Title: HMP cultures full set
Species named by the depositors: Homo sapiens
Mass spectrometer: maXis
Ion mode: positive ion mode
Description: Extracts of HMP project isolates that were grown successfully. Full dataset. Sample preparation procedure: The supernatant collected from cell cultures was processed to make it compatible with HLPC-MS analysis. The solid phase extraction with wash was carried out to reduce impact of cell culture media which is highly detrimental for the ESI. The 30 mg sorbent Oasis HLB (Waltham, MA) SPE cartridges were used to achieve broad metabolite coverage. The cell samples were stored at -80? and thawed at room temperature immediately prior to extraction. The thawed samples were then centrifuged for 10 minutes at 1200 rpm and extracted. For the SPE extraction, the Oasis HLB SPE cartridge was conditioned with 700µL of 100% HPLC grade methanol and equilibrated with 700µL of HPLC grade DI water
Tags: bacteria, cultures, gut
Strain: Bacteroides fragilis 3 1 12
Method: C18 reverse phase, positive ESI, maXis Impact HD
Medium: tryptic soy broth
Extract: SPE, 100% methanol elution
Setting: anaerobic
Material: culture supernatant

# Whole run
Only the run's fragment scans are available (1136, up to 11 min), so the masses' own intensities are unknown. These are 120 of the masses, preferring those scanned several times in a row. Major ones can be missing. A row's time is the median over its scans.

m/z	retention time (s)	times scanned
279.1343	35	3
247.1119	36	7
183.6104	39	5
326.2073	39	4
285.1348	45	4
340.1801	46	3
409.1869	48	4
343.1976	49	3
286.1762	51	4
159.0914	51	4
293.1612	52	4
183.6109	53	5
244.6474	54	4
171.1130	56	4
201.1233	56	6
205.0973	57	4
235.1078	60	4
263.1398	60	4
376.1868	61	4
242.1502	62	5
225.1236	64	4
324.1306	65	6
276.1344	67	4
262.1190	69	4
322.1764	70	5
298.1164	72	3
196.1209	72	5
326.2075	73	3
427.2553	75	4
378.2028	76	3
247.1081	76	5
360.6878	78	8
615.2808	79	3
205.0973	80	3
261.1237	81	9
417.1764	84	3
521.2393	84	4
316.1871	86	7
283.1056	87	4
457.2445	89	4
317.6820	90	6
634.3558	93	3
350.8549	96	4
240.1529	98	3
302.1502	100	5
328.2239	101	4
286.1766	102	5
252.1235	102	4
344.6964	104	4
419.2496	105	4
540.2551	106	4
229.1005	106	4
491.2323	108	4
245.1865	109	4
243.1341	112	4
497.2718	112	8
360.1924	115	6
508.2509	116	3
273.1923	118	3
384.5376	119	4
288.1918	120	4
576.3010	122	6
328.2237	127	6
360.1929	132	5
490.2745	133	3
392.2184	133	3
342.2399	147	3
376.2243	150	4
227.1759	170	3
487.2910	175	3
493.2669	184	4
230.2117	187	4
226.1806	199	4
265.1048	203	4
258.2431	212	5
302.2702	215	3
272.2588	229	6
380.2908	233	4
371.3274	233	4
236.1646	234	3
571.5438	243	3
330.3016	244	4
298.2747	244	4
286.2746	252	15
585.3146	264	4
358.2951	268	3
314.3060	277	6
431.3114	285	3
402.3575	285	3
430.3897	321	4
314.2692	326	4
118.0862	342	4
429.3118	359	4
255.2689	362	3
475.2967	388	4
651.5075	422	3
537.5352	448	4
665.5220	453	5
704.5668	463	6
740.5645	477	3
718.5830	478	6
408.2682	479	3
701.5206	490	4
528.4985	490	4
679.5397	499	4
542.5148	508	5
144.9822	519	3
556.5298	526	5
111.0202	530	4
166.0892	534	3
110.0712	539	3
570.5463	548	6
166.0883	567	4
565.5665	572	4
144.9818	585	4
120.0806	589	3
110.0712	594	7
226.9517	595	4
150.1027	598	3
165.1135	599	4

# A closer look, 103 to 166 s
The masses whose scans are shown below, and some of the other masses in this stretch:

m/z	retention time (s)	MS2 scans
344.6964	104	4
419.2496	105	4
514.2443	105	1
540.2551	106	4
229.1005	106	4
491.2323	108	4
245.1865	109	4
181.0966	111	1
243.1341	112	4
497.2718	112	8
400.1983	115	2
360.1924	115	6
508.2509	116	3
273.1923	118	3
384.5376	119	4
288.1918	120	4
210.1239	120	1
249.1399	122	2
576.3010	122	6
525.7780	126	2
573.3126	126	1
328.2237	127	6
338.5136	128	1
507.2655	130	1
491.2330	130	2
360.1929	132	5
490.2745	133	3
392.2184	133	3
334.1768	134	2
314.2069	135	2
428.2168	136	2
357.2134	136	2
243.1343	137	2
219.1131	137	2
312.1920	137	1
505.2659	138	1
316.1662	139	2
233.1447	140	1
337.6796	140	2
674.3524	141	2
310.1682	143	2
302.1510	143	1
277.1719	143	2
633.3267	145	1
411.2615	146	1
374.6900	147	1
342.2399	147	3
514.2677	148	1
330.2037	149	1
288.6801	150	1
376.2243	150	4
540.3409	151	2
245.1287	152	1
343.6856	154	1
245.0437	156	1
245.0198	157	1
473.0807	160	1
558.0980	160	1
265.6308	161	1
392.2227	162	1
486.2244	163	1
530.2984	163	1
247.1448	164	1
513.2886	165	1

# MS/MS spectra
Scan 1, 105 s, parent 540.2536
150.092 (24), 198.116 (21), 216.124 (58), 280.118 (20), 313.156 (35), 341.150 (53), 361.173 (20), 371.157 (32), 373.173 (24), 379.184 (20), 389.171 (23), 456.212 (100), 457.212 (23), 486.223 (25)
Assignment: Likely formula C25H37N3O10 ([M+H]+, ion C25H38N3O10+). Confidence 0.94. Likely class: Carboxylic acids and derivatives.
Assigned peaks: m/z 486.223 C25H32N3O7+; m/z 456.212 C24H30N3O6+; m/z 389.171 C20H25N2O6+; m/z 379.184 C19H27N2O6+; m/z 373.173 C20H25N2O5+; m/z 371.157 C17H25NO8+•; m/z 361.173 C19H25N2O5+; m/z 280.118 C14H18NO5+; m/z 216.124 C13H16N2O+•; m/z 198.116 C13H14N2+•; m/z 150.092 C9H12NO+
Structure candidates for C25H37N3O10 [M+H]+, most likely first: CC(C)C(NCC(=O)C(O)C(O)C(O)CO)C(=O)NC(Cc1ccc(O)cc1)C(=O)N1CCCC1C(=O)O (in silico), p=14%; CC(C)C(NC(=O)C(Cc1ccc(O)cc1)NCC(=O)C(O)C(O)C(O)CO)C(=O)N1CCCC1C(=O)O (in silico), p=3%; other, p=83%

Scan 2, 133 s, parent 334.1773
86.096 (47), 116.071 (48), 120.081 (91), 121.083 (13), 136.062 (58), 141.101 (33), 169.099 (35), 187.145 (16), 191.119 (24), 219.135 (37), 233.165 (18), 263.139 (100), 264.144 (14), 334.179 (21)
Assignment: Likely formula C17H23N3O4 ([M+H]+, ion C17H24N3O4+). This scan alone may not settle the call. Confidence 0.86.
Assigned peaks: m/z 334.179 precursor; m/z 263.139 C14H19N2O3+; m/z 233.165 C14H21N2O+; m/z 219.135 C9H19N2O4+; m/z 141.101 C7H13N2O+; m/z 136.062 C7H8N2O+•; m/z 120.081 C8H10N+; m/z 116.071 C5H10NO2+; m/z 86.096 C5H12N+
Structure candidates for C17H23N3O4 [M+H]+, most likely first: Phe-Ala-Pro, CC(NC(=O)C(N)Cc1ccccc1)C(=O)N1CCCC1C(=O)O, p=17%; Ala-Phe-Pro, CC(N)C(=O)NC(Cc1ccccc1)C(=O)N1CCCC1C(=O)O, p=14%; other, p=69%

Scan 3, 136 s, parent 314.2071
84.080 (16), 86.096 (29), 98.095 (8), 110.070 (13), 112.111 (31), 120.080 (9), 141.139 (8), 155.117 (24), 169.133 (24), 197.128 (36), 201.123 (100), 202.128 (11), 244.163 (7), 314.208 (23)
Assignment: The ion is C15H28N3O4+. This scan alone may not settle the call. Confidence 0.97.
Assigned peaks: m/z 314.208 precursor; m/z 201.123 C9H17N2O3+; m/z 197.128 C10H17N2O2+; m/z 169.133 C9H17N2O+; m/z 155.117 C8H15N2O+; m/z 141.139 C8H17N2+; m/z 120.080 C8H10N+; m/z 112.111 C7H14N+; m/z 110.070 C5H8N3+; m/z 86.096 C5H12N+; m/z 84.080 C5H10N+

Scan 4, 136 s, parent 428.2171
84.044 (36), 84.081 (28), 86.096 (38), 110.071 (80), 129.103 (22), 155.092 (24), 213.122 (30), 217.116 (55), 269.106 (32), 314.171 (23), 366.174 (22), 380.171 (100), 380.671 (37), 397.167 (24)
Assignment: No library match. No formula scored well. Fragments with one fitting formula: 129.103 C6H13N2O+, 86.096 C5H12N+, 84.081 C5H10N+, 84.044 C4H6NO+. Possible markers: 86.096 (leucine or isoleucine immonium), 84.081 (lysine or pipecolate immonium), 84.044 (glutamate or glutamine fragment).

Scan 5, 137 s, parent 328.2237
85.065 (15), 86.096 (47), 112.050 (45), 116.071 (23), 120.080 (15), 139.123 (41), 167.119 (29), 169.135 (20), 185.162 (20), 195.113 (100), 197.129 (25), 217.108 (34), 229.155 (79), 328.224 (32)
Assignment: Likely formula C16H29N3O4 ([M+H]+, ion C16H30N3O4+). This scan alone may not settle the call. Confidence 0.78.
Assigned peaks: m/z 328.224 precursor; m/z 229.155 C11H21N2O3+; m/z 217.108 C13H15NO2+•; m/z 197.129 C10H17N2O2+; m/z 195.113 C10H15N2O2+; m/z 167.119 C9H15N2O+; m/z 139.123 C8H15N2+; m/z 120.080 C8H10N+; m/z 116.071 C5H10NO2+; m/z 112.050 C4H6N3O+; m/z 86.096 C5H12N+; m/z 85.065 C5H9O+
Structure candidates for C16H29N3O4 [M+H]+, most likely first: Ile-Pro-Val, CCC(C)C(N)C(=O)N1CCCC1C(=O)NC(C(=O)O)C(C)C, p=13%; Leu-Pro-Val, CC(C)CC(N)C(=O)N1CCCC1C(=O)NC(C(=O)O)C(C)C, p=9%; other, p=78%

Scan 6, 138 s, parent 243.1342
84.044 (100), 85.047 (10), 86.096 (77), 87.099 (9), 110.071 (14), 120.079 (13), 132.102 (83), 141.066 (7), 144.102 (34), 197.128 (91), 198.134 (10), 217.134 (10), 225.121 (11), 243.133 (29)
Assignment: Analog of Pyroglutamylvaline (CC(C)C(NC(=O)C1CCC(=O)N1)C(=O)O); mass difference +14.0157, +CH2. Ion C11H19N2O4+, neutral C11H18N2O4. The formula is firmer than the structure.
Assigned peaks: m/z 243.133 precursor; m/z 225.121 C11H17N2O3+; m/z 197.128 C10H17N2O2+; m/z 132.102 C6H14NO2+; m/z 86.096 C5H12N+; m/z 84.044 C4H6NO+

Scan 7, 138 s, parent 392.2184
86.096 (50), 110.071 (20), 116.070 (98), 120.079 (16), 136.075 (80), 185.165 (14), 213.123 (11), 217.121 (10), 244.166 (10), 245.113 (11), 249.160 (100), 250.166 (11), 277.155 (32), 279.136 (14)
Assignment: Likely formula C20H29N3O5 ([M+H]+, ion C20H30N3O5+). Confidence 0.91. Likely class: Carboxylic acids and derivatives.
Assigned peaks: m/z 279.136 C19H19O2+; m/z 277.155 C15H21N2O3+; m/z 249.160 C14H21N2O2+; m/z 245.113 C10H17N2O5+; m/z 244.166 C11H22N3O3+; m/z 217.121 C14H17O2+; m/z 213.123 C10H17N2O3+; m/z 185.165 C10H21N2O+; m/z 136.075 C8H10NO+; m/z 116.070 C5H10NO2+; m/z 110.071 C5H8N3+; m/z 86.096 C5H12N+
Structure candidates for C20H29N3O5 [M+H]+, most likely first: Leu-Tyr-Pro, CC(C)CC(N)C(=O)NC(Cc1ccc(O)cc1)C(=O)N1CCCC1C(=O)O, p=20%; Ile-Tyr-Pro, CCC(C)C(N)C(=O)NC(Cc1ccc(O)cc1)C(=O)N1CCCC1C(=O)O, p=11%; other, p=69%

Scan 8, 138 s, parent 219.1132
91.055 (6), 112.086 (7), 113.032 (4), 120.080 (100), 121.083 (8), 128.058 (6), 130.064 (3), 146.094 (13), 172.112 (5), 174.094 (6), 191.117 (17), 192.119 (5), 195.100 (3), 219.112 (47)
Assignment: Likely formula C12H14N2O2 ([M+H]+, ion C12H15N2O2+). Confidence 0.92. Likely class: Carboxylic acids and derivatives. This scan alone may not settle the call.
Assigned peaks: m/z 219.112 precursor; m/z 191.117 C11H15N2O+; m/z 120.080 C8H10N+
Structure candidates for C12H14N2O2 [M+H]+, most likely first: Cyclo(L-Phe-Ala), CC1NC(=O)C(Cc2ccccc2)NC1=O, p=47%; other, p=53%

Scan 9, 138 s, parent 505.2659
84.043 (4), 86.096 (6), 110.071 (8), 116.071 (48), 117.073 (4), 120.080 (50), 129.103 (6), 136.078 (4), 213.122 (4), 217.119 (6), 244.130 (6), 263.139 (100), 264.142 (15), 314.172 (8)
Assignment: Likely formula C25H36N4O7 ([M+H]+, ion C25H37N4O7+). Confidence 0.94.
Assigned peaks: m/z 263.139 C14H19N2O3+; m/z 217.119 C9H17N2O4+; m/z 213.122 C10H17N2O3+; m/z 129.103 C6H13N2O+; m/z 120.080 C8H10N+; m/z 116.071 C5H10NO2+; m/z 110.071 C5H8N3+; m/z 86.096 C5H12N+

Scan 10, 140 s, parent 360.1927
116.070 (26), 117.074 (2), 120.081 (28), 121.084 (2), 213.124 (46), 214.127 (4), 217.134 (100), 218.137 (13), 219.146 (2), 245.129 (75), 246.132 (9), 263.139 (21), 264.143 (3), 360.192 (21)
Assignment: [M+H]+ of C19H25N3O4; probably Phe-Pro-Pro, NC(Cc1ccccc1)C(=O)N1CCCC1C(=O)N1CCCC1C(=O)O or a near isomer. Confidence 0.73. Likely class: Polypeptides.
Assigned peaks: m/z 360.192 precursor; m/z 263.139 C14H19N2O3+; m/z 245.129 C14H17N2O2+; m/z 217.134 C13H17N2O+; m/z 213.124 C10H17N2O3+; m/z 120.081 C8H10N+; m/z 116.070 C5H10NO2+

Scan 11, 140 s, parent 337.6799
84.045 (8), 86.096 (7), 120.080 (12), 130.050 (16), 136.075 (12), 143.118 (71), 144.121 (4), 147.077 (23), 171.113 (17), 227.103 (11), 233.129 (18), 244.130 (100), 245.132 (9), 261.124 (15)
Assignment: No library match. No formula scored well. Fragments with one fitting formula: 120.080 C8H10N+, 86.096 C5H12N+, 84.045 C4H6NO+.

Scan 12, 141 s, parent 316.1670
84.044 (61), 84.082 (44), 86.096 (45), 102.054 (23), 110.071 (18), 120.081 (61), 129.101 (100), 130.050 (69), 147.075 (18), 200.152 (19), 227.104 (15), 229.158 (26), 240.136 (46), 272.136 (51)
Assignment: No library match. No formula scored well. Fragments with one fitting formula: 147.075 C5H11N2O3+, 130.050 C5H8NO3+, 120.081 C8H10N+, 102.054 C4H8NO2+, 86.096 C5H12N+, 84.044 C4H6NO+. Possible markers: 120.081 (phenylalanine immonium), 86.096 (leucine or isoleucine immonium), 84.044 (glutamate or glutamine fragment).

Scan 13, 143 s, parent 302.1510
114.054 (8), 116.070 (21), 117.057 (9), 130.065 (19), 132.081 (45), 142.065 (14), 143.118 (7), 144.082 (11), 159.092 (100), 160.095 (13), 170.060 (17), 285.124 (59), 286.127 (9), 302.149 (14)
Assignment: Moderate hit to trp-pro, NC(Cc1c[nH]c2ccccc12)C(=O)N1CCCC1C(=O)O; C16H19N3O3 as [M+H]+. The formula is firmer than the structure.
Assigned peaks: m/z 302.149 precursor; m/z 285.124 C16H17N2O3+; m/z 170.060 C11H8NO+; m/z 159.092 C10H11N2+; m/z 132.081 C9H10N+

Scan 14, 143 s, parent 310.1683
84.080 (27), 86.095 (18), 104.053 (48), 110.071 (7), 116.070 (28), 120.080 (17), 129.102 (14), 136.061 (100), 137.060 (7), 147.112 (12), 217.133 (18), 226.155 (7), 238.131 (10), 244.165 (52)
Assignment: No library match. No formula scored well. Fragments with one fitting formula: 120.080 C8H10N+, 116.070 C5H10NO2+, 86.095 C5H12N+, 84.080 C5H10N+. Possible markers: 120.080 (phenylalanine immonium), 86.095 (leucine or isoleucine immonium), 84.080 (lysine or pipecolate immonium).

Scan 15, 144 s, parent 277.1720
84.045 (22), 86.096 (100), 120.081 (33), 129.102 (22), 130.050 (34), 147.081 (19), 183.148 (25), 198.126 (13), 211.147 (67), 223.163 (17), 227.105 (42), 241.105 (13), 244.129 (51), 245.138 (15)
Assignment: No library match. No formula scored well. Fragments with one fitting formula: 120.081 C8H10N+, 86.096 C5H12N+, 84.045 C4H6NO+. Possible markers: 120.081 (phenylalanine immonium), 86.096 (leucine or isoleucine immonium), 84.045 (glutamate or glutamine fragment).

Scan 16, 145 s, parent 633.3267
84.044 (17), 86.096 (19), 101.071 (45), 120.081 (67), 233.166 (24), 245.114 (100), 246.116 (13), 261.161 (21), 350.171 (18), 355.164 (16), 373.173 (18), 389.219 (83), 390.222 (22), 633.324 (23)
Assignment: Likely formula C30H44N6O9 ([M+H]+, ion C30H45N6O9+). Confidence 0.89. Likely class: Polypeptides. This scan alone may not settle the call.
Assigned peaks: m/z 355.164 C20H23N2O4+; m/z 350.171 C17H24N3O5+; m/z 261.161 C15H21N2O2+; m/z 233.166 C14H21N2O+; m/z 120.081 C8H10N+; m/z 101.071 C4H9N2O+; m/z 86.096 C5H12N+; m/z 84.044 C4H6NO+

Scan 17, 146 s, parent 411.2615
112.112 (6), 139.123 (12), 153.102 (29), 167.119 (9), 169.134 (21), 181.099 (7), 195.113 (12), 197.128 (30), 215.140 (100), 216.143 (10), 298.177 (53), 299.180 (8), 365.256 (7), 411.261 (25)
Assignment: Likely formula C20H34N4O5 ([M+H]+, ion C20H35N4O5+). Confidence 0.93.
Assigned peaks: m/z 411.261 precursor; m/z 365.256 C19H33N4O3+; m/z 215.140 C10H19N2O3+; m/z 197.128 C10H17N2O2+; m/z 195.113 C10H15N2O2+; m/z 169.134 C9H17N2O+; m/z 153.102 C8H13N2O+; m/z 139.123 C8H15N2+; m/z 112.112 C7H14N+

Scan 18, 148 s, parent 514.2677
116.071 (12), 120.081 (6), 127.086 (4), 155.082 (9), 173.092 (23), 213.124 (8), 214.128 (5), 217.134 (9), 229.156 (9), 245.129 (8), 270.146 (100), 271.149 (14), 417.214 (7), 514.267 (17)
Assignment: Likely formula C26H35N5O6 ([M+H]+, ion C26H36N5O6+). Confidence 0.95. Likely class: Polypeptides.
Assigned peaks: m/z 514.267 precursor; m/z 417.214 C21H29N4O5+; m/z 245.129 C14H17N2O2+; m/z 217.134 C13H17N2O+; m/z 214.128 C8H16N5O2+; m/z 213.124 C10H17N2O3+; m/z 173.092 C7H13N2O3+; m/z 155.082 C7H11N2O2+; m/z 120.081 C8H10N+; m/z 116.071 C5H10NO2+
Structure candidates for C26H35N5O6 [M+H]+, most likely first: O=C(NC(Cc1ccccc1)C(=O)N1CCCC1C(=O)NCC(=O)N1CCCC1C(=O)O)C1CCCN1 (in silico), p=22%; other, p=78%

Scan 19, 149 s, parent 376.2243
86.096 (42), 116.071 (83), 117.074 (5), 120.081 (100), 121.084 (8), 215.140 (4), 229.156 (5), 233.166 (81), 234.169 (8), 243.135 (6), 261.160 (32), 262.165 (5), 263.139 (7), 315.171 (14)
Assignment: Tentatively Leu-Phe-Pro, CC(C)CC(N)C(=O)NC(Cc1ccccc1)C(=O)N1CCCC1C(=O)O or a related isomer (C20H29N3O4, [M+H]+). Confidence 0.52.
Assigned peaks: m/z 315.171 C18H23N2O3+; m/z 263.139 C14H19N2O3+; m/z 261.160 C15H21N2O2+; m/z 243.135 C11H19N2O4+; m/z 233.166 C14H21N2O+; m/z 229.156 C11H21N2O3+; m/z 215.140 C10H19N2O3+; m/z 120.081 C8H10N+; m/z 116.071 C5H10NO2+; m/z 86.096 C5H12N+
Structure candidates for C20H29N3O4 [M+H]+, most likely first: Leu-Phe-Pro, CC(C)CC(N)C(=O)NC(Cc1ccccc1)C(=O)N1CCCC1C(=O)O, p=25%; Ile-Phe-Pro, CCC(C)C(N)C(=O)NC(Cc1ccccc1)C(=O)N1CCCC1C(=O)O, p=9%; Phe-Leu-Pro, CC(C)CC(NC(=O)C(N)Cc1ccccc1)C(=O)N1CCCC1C(=O)O, p=4%; Phe-Ile-Pro, CCC(C)C(NC(=O)C(N)Cc1ccccc1)C(=O)N1CCCC1C(=O)O, p=4%; other, p=58%

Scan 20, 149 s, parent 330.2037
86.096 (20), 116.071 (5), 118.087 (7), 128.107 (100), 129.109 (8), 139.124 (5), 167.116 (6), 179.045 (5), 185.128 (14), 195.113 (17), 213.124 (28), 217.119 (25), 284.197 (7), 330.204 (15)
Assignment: Ion formula probably C15H28N3O5+. Confidence 0.62.
Assigned peaks: m/z 330.204 precursor; m/z 284.197 C14H26N3O3+; m/z 217.119 C9H17N2O4+; m/z 213.124 C10H17N2O3+; m/z 195.113 C10H15N2O2+; m/z 185.128 C9H17N2O2+; m/z 179.045 C8H7N2O3+; m/z 139.124 C8H15N2+; m/z 128.107 C7H14NO+; m/z 118.087 C5H12NO2+; m/z 116.071 C5H10NO2+; m/z 86.096 C5H12N+

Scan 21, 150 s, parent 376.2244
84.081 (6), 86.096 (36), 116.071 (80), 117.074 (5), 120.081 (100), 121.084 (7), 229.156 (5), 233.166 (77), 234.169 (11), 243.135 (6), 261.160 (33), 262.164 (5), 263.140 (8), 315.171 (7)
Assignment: Tentatively Leu-Phe-Pro, CC(C)CC(N)C(=O)NC(Cc1ccccc1)C(=O)N1CCCC1C(=O)O or a related isomer (C20H29N3O4, [M+H]+). Confidence 0.52.
Assigned peaks: m/z 315.171 C18H23N2O3+; m/z 261.160 C15H21N2O2+; m/z 120.081 C8H10N+; m/z 116.071 C5H10NO2+; m/z 86.096 C5H12N+; m/z 84.081 C5H10N+
Structure candidates for C20H29N3O4 [M+H]+, most likely first: Leu-Phe-Pro, CC(C)CC(N)C(=O)NC(Cc1ccccc1)C(=O)N1CCCC1C(=O)O, p=25%; Ile-Phe-Pro, CCC(C)C(N)C(=O)NC(Cc1ccccc1)C(=O)N1CCCC1C(=O)O, p=9%; Phe-Leu-Pro, CC(C)CC(NC(=O)C(N)Cc1ccccc1)C(=O)N1CCCC1C(=O)O, p=4%; Phe-Ile-Pro, CCC(C)C(NC(=O)C(N)Cc1ccccc1)C(=O)N1CCCC1C(=O)O, p=4%; other, p=58%

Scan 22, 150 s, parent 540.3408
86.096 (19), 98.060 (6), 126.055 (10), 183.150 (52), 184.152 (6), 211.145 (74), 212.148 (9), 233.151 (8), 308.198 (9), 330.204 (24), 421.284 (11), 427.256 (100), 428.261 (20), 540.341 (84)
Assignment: Likely formula C26H45N5O7 ([M+H]+, ion C26H46N5O7+). Confidence 0.98.
Assigned peaks: m/z 540.341 precursor; m/z 211.145 C11H19N2O2+; m/z 183.150 C10H19N2O+; m/z 126.055 C6H8NO2+; m/z 98.060 C5H8NO+; m/z 86.096 C5H12N+
Structure candidates for C26H45N5O7 [M+H]+, most likely first: CCC(C)C(N)C(=O)N1CCCC1C(=O)N1CCCC1C(=O)NC(CC(C)C)C(=O)NC(C(=O)O)C(C)O, p=46%; CCC(C)C(N)C(=O)N1CCCC1C(=O)N1CCCC1C(=O)NC(C(=O)NC(C(=O)O)C(C)O)C(C)CC (in silico), p=4%; CC(C)CC(N)C(=O)N1CCCC1C(=O)N1CCCC1C(=O)NC(CC(C)C)C(=O)NC(C(=O)O)C(C)O (in silico), p=3%; other, p=47%

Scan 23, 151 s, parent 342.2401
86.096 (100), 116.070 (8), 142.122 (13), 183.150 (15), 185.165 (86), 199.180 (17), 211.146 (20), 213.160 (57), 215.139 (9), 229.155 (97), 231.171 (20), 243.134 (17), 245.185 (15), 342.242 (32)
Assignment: Tentatively diprotin A, CCC(C)C(N)C(=O)N1CCCC1C(=O)NC(C(=O)O)C(C)CC or a related isomer (C17H31N3O4, [M+H]+). Confidence 0.60. Likely class: Carboxylic acids and derivatives.
Assigned peaks: m/z 342.242 precursor; m/z 245.185 C12H25N2O3+; m/z 243.134 C11H19N2O4+; m/z 231.171 C11H23N2O3+; m/z 229.155 C11H21N2O3+; m/z 215.139 C10H19N2O3+; m/z 213.160 C11H21N2O2+; m/z 199.180 C11H23N2O+; m/z 185.165 C10H21N2O+; m/z 183.150 C10H19N2O+; m/z 142.122 C8H16NO+; m/z 116.070 C5H10NO2+; m/z 86.096 C5H12N+
Structure candidates for C17H31N3O4 [M+H]+, most likely first: diprotin A, CCC(C)C(N)C(=O)N1CCCC1C(=O)NC(C(=O)O)C(C)CC, p=15%; other, p=85%

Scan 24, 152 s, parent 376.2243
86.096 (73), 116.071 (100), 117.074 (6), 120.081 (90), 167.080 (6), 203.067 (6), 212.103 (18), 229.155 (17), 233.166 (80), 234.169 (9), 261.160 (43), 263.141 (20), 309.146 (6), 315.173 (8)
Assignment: Tentatively Leu-Phe-Pro, CC(C)CC(N)C(=O)NC(Cc1ccccc1)C(=O)N1CCCC1C(=O)O or a related isomer (C20H29N3O4, [M+H]+). Confidence 0.52.
Assigned peaks: m/z 263.141 C19H19O+; m/z 261.160 C15H21N2O2+; m/z 233.166 C14H21N2O+; m/z 229.155 C11H21N2O3+; m/z 212.103 C9H14N3O3+; m/z 167.080 C8H11N2O2+; m/z 120.081 C8H10N+; m/z 116.071 C5H10NO2+; m/z 86.096 C5H12N+
Structure candidates for C20H29N3O4 [M+H]+, most likely first: Leu-Phe-Pro, CC(C)CC(N)C(=O)NC(Cc1ccccc1)C(=O)N1CCCC1C(=O)O, p=25%; Ile-Phe-Pro, CCC(C)C(N)C(=O)NC(Cc1ccccc1)C(=O)N1CCCC1C(=O)O, p=9%; Phe-Leu-Pro, CC(C)CC(NC(=O)C(N)Cc1ccccc1)C(=O)N1CCCC1C(=O)O, p=4%; Phe-Ile-Pro, CCC(C)C(NC(=O)C(N)Cc1ccccc1)C(=O)N1CCCC1C(=O)O, p=4%; other, p=58%

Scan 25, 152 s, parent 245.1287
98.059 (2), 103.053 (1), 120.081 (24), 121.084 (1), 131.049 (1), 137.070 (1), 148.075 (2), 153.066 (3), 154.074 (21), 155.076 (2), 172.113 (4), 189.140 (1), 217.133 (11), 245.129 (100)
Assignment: The ion is C14H17N2O2+. Confidence 1.00. Likely class: Carboxylic acids and derivatives.
Assigned peaks: m/z 245.129 precursor; m/z 217.133 C13H17N2O+; m/z 172.113 C12H14N+; m/z 154.074 C7H10N2O2+•; m/z 153.066 C7H9N2O2+; m/z 148.075 C9H10NO+; m/z 131.049 C9H7O+; m/z 120.081 C8H10N+; m/z 98.059 C5H8NO+

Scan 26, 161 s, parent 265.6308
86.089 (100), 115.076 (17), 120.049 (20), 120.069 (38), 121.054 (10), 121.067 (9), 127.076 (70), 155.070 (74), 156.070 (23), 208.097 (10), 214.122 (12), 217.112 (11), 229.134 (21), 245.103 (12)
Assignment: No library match. No formula scored well.

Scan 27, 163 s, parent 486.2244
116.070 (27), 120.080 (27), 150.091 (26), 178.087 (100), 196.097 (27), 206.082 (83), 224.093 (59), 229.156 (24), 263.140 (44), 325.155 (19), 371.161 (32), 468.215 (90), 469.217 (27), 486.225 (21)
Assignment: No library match. No formula scored well. Losses from the precursor: H2O to 468.215. Fragments with one fitting formula: 120.080 C8H10N+, 116.070 C5H10NO2+. Possible markers: 120.080 (phenylalanine immonium).

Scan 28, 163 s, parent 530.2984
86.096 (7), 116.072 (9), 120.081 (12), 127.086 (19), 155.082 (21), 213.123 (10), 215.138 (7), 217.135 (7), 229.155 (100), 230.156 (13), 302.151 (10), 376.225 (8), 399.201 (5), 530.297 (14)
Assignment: Likely formula C27H39N5O6 ([M+H]+, ion C27H40N5O6+). Confidence 0.95. Likely class: Polypeptides.
Assigned peaks: m/z 530.297 precursor; m/z 399.201 C21H27N4O4+; m/z 229.155 C11H21N2O3+; m/z 215.138 C10H19N2O3+; m/z 213.123 C10H17N2O3+; m/z 155.082 C7H11N2O2+; m/z 127.086 C6H11N2O+; m/z 120.081 C8H10N+; m/z 86.096 C5H12N+
Structure candidates for C27H39N5O6 [M+H]+, most likely first: CCC(C)C(NC(=O)C1CCCN1C(=O)C(Cc1ccccc1)NC(=O)C1CCCN1C(=O)CN)C(=O)O, p=49%; CC(C)CC(NC(=O)C1CCCN1C(=O)C(Cc1ccccc1)NC(=O)C1CCCN1C(=O)CN)C(=O)O, p=21%; other, p=30%

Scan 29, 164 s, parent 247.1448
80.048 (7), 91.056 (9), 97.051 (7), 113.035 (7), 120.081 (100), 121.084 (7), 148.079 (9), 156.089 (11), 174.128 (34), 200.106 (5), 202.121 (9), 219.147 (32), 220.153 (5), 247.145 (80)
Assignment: The ion is C14H19N2O2+. Confidence 0.95. Likely class: Carboxylic acids and derivatives.
Assigned peaks: m/z 247.145 precursor; m/z 219.147 C13H19N2O+; m/z 202.121 C13H16NO+; m/z 200.106 C13H14NO+; m/z 174.128 C12H16N+; m/z 120.081 C8H10N+; m/z 113.035 C4H5N2O2+; m/z 80.048 C5H6N+

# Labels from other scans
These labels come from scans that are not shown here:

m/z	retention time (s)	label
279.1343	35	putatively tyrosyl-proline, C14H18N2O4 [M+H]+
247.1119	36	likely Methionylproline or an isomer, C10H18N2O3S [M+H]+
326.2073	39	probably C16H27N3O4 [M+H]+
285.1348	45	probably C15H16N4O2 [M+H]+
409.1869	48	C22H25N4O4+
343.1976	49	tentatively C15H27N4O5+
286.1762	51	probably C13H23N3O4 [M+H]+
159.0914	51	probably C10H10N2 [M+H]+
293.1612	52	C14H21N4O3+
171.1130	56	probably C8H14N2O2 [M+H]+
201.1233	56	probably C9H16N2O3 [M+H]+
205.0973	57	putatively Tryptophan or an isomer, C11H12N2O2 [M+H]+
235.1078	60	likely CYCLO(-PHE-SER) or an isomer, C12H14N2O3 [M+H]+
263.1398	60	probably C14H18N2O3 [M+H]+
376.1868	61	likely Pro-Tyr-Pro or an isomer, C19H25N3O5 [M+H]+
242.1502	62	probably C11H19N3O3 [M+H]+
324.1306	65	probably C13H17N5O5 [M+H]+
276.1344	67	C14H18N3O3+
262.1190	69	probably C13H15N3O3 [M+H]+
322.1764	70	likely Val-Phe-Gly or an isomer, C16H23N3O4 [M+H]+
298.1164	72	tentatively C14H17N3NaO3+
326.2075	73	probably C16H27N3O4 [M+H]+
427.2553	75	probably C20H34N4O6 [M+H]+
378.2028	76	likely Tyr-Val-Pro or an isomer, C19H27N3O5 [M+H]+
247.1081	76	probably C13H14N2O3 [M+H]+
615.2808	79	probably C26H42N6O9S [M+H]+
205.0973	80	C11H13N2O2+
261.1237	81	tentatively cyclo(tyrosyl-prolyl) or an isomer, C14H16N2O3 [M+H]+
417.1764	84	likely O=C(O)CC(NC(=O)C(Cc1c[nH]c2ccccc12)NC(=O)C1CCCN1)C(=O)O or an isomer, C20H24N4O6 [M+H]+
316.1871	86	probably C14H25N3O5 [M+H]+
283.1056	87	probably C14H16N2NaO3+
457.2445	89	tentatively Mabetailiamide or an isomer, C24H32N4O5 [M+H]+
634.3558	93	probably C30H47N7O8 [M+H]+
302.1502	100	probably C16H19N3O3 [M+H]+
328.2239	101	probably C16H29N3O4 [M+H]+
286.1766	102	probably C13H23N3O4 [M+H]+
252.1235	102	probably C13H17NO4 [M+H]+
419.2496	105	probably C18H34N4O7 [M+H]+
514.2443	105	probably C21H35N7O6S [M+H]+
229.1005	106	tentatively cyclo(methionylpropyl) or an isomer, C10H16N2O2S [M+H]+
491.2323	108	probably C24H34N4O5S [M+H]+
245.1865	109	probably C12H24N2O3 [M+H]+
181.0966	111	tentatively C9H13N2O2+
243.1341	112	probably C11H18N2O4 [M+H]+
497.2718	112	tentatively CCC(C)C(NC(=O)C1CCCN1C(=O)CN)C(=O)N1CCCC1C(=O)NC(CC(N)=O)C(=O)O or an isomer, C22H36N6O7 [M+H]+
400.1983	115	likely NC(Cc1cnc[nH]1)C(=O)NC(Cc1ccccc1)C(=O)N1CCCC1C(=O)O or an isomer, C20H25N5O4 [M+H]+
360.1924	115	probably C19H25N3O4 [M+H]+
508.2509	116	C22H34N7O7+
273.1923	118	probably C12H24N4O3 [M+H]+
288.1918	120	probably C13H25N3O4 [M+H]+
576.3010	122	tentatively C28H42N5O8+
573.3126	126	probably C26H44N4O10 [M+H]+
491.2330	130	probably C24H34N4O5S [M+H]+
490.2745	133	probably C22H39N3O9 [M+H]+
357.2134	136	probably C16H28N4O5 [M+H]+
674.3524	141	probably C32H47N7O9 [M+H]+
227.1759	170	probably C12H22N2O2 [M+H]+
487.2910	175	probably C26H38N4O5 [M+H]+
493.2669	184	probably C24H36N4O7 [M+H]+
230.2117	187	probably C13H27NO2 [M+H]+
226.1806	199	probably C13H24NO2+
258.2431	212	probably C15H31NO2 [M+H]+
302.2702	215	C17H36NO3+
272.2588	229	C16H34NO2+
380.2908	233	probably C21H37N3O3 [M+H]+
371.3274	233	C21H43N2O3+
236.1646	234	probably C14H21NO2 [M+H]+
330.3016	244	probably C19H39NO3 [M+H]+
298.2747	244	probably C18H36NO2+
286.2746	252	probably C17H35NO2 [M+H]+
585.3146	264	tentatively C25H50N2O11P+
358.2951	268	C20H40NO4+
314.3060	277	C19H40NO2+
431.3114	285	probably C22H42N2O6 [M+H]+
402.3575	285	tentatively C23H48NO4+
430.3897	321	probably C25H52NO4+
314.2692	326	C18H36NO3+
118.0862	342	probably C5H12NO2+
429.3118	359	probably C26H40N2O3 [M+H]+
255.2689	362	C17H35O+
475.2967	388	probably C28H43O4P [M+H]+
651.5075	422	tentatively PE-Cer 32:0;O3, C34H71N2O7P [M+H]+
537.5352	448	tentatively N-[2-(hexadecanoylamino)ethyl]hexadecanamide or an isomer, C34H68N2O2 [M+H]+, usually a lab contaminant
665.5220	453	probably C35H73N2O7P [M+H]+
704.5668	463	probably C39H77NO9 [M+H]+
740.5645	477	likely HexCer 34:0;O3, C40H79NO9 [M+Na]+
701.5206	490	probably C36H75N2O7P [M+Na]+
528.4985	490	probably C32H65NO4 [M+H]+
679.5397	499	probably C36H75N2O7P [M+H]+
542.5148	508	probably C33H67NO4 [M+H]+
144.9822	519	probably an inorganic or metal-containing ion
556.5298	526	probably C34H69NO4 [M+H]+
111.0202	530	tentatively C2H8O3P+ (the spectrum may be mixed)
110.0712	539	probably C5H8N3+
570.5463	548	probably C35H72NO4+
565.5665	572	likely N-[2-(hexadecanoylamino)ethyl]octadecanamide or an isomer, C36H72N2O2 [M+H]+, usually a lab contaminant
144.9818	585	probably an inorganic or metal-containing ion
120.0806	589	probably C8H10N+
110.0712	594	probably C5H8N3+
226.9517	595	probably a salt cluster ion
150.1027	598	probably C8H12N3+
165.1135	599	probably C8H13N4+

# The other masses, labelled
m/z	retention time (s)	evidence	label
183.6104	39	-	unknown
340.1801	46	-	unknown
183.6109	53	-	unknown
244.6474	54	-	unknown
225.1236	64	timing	probably [M+H-NH3]+ of the molecule that gives 242.1502 (C11H19N3O3)
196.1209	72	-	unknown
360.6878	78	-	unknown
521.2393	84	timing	probably [2M+H]+ of the molecule that gives 261.1237 (tentatively cyclo(tyrosyl-prolyl) or an isomer)
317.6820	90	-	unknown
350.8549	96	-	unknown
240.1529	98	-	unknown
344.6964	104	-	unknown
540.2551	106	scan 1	probably C25H37N3O10 [M+H]+
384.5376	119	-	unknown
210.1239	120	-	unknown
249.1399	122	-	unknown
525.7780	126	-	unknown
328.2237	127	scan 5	probably C16H29N3O4 [M+H]+
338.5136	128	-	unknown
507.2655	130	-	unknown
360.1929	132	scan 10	likely Phe-Pro-Pro or an isomer, C19H25N3O4 [M+H]+
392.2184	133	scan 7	probably C20H29N3O5 [M+H]+
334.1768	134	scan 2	probably C17H23N3O4 [M+H]+
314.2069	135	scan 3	probably C15H28N3O4+
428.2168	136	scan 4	unknown
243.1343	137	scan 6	C11H19N2O4+
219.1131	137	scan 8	probably C12H14N2O2 [M+H]+
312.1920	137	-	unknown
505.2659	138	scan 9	probably C25H36N4O7 [M+H]+
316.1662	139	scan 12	unknown
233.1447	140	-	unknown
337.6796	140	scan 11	unknown
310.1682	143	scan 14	unknown
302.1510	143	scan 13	tentatively trp-pro or an isomer, C16H19N3O3 [M+H]+
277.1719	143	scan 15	unknown
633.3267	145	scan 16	probably C30H44N6O9 [M+H]+
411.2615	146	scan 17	probably C20H34N4O5 [M+H]+
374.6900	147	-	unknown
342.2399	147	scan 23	tentatively diprotin A or an isomer, C17H31N3O4 [M+H]+
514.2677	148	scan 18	probably C26H35N5O6 [M+H]+
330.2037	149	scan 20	tentatively C15H28N3O5+
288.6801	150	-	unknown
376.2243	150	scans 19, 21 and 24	tentatively Leu-Phe-Pro or an isomer, C20H29N3O4 [M+H]+
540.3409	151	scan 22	probably C26H45N5O7 [M+H]+
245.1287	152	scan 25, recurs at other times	C14H17N2O2+ (perhaps background, or a peak's tail)
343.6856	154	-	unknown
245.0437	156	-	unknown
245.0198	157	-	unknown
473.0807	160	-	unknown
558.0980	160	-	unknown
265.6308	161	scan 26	unknown
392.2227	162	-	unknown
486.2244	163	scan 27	unknown
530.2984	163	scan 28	probably C27H39N5O6 [M+H]+
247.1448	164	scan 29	C14H19N2O2+
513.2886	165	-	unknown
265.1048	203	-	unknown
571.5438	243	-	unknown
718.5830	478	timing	probably [M+H]+ of the molecule that gives 740.5645 (likely HexCer 34:0;O3)
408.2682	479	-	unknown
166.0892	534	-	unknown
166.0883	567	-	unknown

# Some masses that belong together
- At 62 s, 2 masses probably come from one molecule, C11H19N3O3: 242.1502 [M+H]+ and 225.1236 [M+H-NH3]+.
- At 81 s, 2 masses probably come from one molecule, tentatively cyclo(tyrosyl-prolyl) or an isomer (C14H16N2O3): 261.1237 [M+H]+ and 521.2393 [2M+H]+.
- At 477 s, 2 masses probably come from one molecule, likely HexCer 34:0;O3 (C40H79NO9): 740.5645 [M+Na]+ and 718.5830 [M+H]+.